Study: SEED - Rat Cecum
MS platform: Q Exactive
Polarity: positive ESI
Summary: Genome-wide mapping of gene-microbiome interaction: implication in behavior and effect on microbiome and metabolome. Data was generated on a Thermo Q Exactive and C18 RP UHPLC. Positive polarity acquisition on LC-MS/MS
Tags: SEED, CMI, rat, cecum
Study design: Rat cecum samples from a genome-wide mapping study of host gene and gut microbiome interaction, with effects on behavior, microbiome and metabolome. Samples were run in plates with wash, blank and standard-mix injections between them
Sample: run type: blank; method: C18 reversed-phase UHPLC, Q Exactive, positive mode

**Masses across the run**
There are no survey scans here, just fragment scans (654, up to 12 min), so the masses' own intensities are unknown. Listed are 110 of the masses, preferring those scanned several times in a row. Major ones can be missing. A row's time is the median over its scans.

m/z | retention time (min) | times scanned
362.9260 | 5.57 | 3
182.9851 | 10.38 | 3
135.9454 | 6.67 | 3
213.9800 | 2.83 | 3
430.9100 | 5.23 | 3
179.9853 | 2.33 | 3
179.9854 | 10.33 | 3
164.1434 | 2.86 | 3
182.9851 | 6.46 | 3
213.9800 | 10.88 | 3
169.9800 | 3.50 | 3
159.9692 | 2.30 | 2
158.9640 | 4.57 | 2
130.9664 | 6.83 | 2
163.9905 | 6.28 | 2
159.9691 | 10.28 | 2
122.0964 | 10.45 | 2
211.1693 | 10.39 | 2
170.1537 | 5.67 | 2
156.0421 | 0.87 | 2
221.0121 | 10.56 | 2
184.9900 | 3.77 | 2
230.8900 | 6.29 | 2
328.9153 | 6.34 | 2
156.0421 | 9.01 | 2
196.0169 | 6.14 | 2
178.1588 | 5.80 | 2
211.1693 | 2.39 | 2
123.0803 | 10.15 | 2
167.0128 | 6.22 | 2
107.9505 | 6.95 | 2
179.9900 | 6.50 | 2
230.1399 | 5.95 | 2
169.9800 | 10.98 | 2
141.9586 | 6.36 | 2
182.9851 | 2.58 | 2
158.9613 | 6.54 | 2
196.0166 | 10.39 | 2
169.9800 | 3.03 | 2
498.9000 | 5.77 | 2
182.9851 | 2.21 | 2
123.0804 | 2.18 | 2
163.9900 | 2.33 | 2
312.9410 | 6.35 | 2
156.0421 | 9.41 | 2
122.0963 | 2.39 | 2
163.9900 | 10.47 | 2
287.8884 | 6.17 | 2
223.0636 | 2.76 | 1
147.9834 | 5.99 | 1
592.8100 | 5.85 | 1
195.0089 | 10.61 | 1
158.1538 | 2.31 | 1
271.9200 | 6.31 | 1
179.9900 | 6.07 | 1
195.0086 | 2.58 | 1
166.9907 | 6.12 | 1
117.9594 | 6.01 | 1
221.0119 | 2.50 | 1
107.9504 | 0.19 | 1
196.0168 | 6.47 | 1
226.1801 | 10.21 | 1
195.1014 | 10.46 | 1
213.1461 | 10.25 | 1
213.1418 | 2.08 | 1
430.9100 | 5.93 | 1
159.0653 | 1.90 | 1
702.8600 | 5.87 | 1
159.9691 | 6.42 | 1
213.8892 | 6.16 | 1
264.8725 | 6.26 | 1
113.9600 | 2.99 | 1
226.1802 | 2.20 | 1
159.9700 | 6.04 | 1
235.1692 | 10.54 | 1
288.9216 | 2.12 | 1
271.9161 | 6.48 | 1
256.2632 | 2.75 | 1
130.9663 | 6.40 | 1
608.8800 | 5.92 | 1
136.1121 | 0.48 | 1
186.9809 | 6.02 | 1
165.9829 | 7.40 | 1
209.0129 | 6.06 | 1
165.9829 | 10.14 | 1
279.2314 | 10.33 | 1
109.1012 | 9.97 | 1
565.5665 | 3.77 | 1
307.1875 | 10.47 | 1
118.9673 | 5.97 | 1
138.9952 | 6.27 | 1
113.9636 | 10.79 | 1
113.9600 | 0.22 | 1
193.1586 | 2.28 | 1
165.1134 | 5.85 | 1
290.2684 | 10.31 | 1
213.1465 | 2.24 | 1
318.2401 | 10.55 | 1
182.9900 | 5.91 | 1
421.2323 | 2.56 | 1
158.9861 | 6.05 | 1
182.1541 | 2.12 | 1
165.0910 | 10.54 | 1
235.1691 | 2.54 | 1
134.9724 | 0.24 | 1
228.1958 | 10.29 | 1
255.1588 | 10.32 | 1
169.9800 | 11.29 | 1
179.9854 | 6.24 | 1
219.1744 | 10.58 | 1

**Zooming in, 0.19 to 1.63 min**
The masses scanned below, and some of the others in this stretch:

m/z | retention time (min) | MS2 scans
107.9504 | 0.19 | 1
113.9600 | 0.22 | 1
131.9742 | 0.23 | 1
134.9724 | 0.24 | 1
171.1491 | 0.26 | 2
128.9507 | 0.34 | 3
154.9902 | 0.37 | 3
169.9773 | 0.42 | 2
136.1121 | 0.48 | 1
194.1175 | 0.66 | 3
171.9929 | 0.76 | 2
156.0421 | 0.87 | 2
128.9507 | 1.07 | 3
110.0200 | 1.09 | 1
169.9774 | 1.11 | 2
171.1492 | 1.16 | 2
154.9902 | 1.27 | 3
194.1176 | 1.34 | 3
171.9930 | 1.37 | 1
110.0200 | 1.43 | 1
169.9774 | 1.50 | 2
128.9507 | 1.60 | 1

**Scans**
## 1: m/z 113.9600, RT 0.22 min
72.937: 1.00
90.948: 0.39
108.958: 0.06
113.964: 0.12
Likely inorganic or metal-containing ion. Confidence 0.80.

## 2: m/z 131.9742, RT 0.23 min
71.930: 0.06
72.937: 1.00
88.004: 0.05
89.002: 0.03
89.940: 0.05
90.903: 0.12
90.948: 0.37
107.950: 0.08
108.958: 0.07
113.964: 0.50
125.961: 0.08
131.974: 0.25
Likely inorganic or metal-containing ion. Confidence 0.80.

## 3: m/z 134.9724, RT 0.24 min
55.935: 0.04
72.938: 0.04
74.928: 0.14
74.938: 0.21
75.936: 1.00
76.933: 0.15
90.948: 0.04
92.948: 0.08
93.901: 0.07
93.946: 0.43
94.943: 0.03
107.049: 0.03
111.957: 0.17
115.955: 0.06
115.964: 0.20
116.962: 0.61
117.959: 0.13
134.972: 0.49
Likely inorganic or metal-containing ion. Confidence 0.80.

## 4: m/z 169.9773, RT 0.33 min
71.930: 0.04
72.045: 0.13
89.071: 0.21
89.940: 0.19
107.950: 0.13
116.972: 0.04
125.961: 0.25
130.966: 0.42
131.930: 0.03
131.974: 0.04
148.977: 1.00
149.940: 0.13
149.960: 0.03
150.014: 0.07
Likely inorganic or metal-containing ion. Confidence 0.80.

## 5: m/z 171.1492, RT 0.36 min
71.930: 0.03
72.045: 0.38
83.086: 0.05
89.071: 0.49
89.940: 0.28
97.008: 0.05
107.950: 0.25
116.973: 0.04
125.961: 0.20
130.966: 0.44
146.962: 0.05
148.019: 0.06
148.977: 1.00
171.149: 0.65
Best ion formula, uncertain: C9H19N2O+. Much of the strong signal is not assigned to this ion.

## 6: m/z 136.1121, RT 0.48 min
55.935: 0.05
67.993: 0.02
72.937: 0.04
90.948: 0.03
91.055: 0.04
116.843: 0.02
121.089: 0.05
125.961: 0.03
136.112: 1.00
Composition C9H14N+; not identified further.

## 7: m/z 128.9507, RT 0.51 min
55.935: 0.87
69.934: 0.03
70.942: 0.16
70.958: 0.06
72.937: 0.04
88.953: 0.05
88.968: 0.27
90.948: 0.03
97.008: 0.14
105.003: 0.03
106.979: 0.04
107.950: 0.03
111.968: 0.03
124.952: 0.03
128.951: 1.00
Likely inorganic or metal-containing ion. Confidence 0.80.

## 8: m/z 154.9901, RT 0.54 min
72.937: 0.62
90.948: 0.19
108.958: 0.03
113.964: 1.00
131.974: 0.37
Likely inorganic or metal-containing ion. Confidence 0.80.

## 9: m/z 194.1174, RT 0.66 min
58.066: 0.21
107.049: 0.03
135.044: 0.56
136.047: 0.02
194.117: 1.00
Tentatively (4-carboxyphenyl)methyl-trimethylazanium, C[N+](C)(C)Cc1ccc(C(=O)O)cc1 or a related isomer (C11H16NO2, [M]+). Confidence 0.52.
Peaks: 58.066 C3H8N+; 107.049 C7H7O+ (loss of C4H9NO); 135.044 C8H7O2+ (loss of C3H9N); 194.117 precursor
Structure candidates for C11H16NO2 [M]+, most likely first: (4-carboxyphenyl)methyl-trimethylazanium, C[N+](C)(C)Cc1ccc(C(=O)O)cc1: 0.35; (3-carboxyphenyl)methyl-trimethylazanium, C[N+](C)(C)Cc1cccc(C(=O)O)c1: 0.06; other: 0.59

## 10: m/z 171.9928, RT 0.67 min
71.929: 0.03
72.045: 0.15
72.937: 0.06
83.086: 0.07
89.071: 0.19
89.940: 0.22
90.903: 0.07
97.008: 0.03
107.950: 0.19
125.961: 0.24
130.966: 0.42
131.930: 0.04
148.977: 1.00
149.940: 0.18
Likely inorganic or metal-containing ion. Confidence 0.80.

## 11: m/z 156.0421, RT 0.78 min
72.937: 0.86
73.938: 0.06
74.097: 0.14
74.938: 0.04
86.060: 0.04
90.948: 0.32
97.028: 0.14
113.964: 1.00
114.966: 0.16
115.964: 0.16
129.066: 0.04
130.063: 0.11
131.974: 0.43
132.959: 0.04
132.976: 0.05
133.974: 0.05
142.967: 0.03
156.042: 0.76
Likely inorganic or metal-containing ion. This scan alone may not settle the call. Confidence 0.78.

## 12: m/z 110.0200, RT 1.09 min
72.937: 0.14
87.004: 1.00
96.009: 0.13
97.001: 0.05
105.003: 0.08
Likely inorganic or metal-containing ion. Confidence 0.92.

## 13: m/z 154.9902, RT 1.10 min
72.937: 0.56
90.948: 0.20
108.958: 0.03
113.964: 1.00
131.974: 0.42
Likely inorganic or metal-containing ion. Confidence 0.80.

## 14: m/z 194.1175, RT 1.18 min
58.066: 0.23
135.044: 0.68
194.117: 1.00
Tentatively (4-carboxyphenyl)methyl-trimethylazanium, C[N+](C)(C)Cc1ccc(C(=O)O)cc1 or a related isomer (C11H16NO2, [M]+). Confidence 0.52.
Peaks: 58.066 C3H8N+; 135.044 C8H7O2+ (loss of C3H9N); 194.117 precursor
Structure candidates for C11H16NO2 [M]+, most likely first: (4-carboxyphenyl)methyl-trimethylazanium, C[N+](C)(C)Cc1ccc(C(=O)O)cc1: 0.35; (3-carboxyphenyl)methyl-trimethylazanium, C[N+](C)(C)Cc1cccc(C(=O)O)c1: 0.06; other: 0.59

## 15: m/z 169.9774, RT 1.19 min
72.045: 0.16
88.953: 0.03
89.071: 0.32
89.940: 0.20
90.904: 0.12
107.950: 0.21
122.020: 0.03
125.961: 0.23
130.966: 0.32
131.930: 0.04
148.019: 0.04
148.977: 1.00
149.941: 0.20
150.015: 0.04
Likely inorganic or metal-containing ion. Confidence 0.80.

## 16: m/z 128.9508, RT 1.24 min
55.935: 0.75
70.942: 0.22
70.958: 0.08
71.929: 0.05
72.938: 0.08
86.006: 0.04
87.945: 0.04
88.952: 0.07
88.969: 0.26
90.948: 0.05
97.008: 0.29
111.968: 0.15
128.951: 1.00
Likely inorganic or metal-containing ion. Confidence 0.80.

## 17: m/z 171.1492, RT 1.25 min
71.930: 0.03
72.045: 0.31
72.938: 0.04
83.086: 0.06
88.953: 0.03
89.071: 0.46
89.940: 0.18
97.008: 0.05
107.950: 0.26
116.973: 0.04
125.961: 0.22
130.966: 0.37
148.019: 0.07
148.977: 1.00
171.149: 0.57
Best ion formula, uncertain: C9H19N2O+. Much of the strong signal is not assigned to this ion.

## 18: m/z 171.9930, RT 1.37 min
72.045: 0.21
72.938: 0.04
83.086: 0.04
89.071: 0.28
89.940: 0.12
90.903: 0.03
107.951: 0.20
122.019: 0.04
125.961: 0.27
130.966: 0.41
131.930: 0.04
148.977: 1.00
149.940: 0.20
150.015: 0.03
Likely inorganic or metal-containing ion. Confidence 0.80.

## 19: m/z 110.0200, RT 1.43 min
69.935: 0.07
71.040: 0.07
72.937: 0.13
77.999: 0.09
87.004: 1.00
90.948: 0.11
Likely inorganic or metal-containing ion. This scan alone may not settle the call. Confidence 0.90.

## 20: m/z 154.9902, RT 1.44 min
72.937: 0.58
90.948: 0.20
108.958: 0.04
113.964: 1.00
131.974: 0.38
Likely inorganic or metal-containing ion. Confidence 0.80.

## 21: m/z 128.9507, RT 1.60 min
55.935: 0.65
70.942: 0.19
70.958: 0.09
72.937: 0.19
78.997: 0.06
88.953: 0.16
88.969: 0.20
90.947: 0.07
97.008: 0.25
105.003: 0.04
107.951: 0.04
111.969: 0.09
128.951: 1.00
Likely inorganic or metal-containing ion. Confidence 0.80.

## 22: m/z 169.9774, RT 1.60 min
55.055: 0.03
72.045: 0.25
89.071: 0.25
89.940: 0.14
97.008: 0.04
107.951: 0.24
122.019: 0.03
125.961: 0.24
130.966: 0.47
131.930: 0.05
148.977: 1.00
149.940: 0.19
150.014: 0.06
Likely inorganic or metal-containing ion. Confidence 0.80.

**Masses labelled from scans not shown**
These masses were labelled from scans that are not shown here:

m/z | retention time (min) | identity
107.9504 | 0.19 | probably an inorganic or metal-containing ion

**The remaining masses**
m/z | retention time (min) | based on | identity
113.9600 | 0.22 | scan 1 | probably an inorganic or metal-containing ion
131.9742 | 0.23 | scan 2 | probably an inorganic or metal-containing ion
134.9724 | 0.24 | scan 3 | probably an inorganic or metal-containing ion
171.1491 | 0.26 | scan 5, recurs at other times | tentatively C9H19N2O+ (the spectrum may be mixed) (perhaps background, or a peak's tail)
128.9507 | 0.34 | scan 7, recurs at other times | probably an inorganic or metal-containing ion (perhaps background, or a peak's tail)
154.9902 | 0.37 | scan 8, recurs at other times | probably an inorganic or metal-containing ion (perhaps background, or a peak's tail)
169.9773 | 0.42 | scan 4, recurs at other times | probably an inorganic or metal-containing ion (perhaps background, or a peak's tail)
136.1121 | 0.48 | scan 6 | probably C9H14N+
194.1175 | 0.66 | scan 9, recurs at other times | tentatively (4-carboxyphenyl)methyl-trimethylazanium or an isomer, C11H16NO2 [M]+, usually a lab contaminant (perhaps background, or a peak's tail)
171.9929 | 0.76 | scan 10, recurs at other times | probably an inorganic or metal-containing ion (perhaps background, or a peak's tail)
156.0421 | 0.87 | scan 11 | probably an inorganic or metal-containing ion
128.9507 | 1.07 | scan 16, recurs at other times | probably an inorganic or metal-containing ion (perhaps background, or a peak's tail)
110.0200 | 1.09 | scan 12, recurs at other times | probably an inorganic or metal-containing ion (perhaps background, or a peak's tail)
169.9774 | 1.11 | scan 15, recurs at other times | probably an inorganic or metal-containing ion (perhaps background, or a peak's tail)
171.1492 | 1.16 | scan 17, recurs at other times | tentatively C9H19N2O+ (the spectrum may be mixed) (perhaps background, or a peak's tail)
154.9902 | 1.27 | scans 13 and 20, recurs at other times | probably an inorganic or metal-containing ion (perhaps background, or a peak's tail)
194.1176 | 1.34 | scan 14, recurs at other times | tentatively (4-carboxyphenyl)methyl-trimethylazanium or an isomer, C11H16NO2 [M]+, usually a lab contaminant (perhaps background, or a peak's tail)
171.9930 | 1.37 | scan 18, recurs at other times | probably an inorganic or metal-containing ion (perhaps background, or a peak's tail)
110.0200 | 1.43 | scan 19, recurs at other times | probably an inorganic or metal-containing ion (perhaps background, or a peak's tail)
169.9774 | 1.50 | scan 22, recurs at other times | probably an inorganic or metal-containing ion (perhaps background, or a peak's tail)
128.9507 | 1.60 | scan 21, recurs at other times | probably an inorganic or metal-containing ion (perhaps background, or a peak's tail)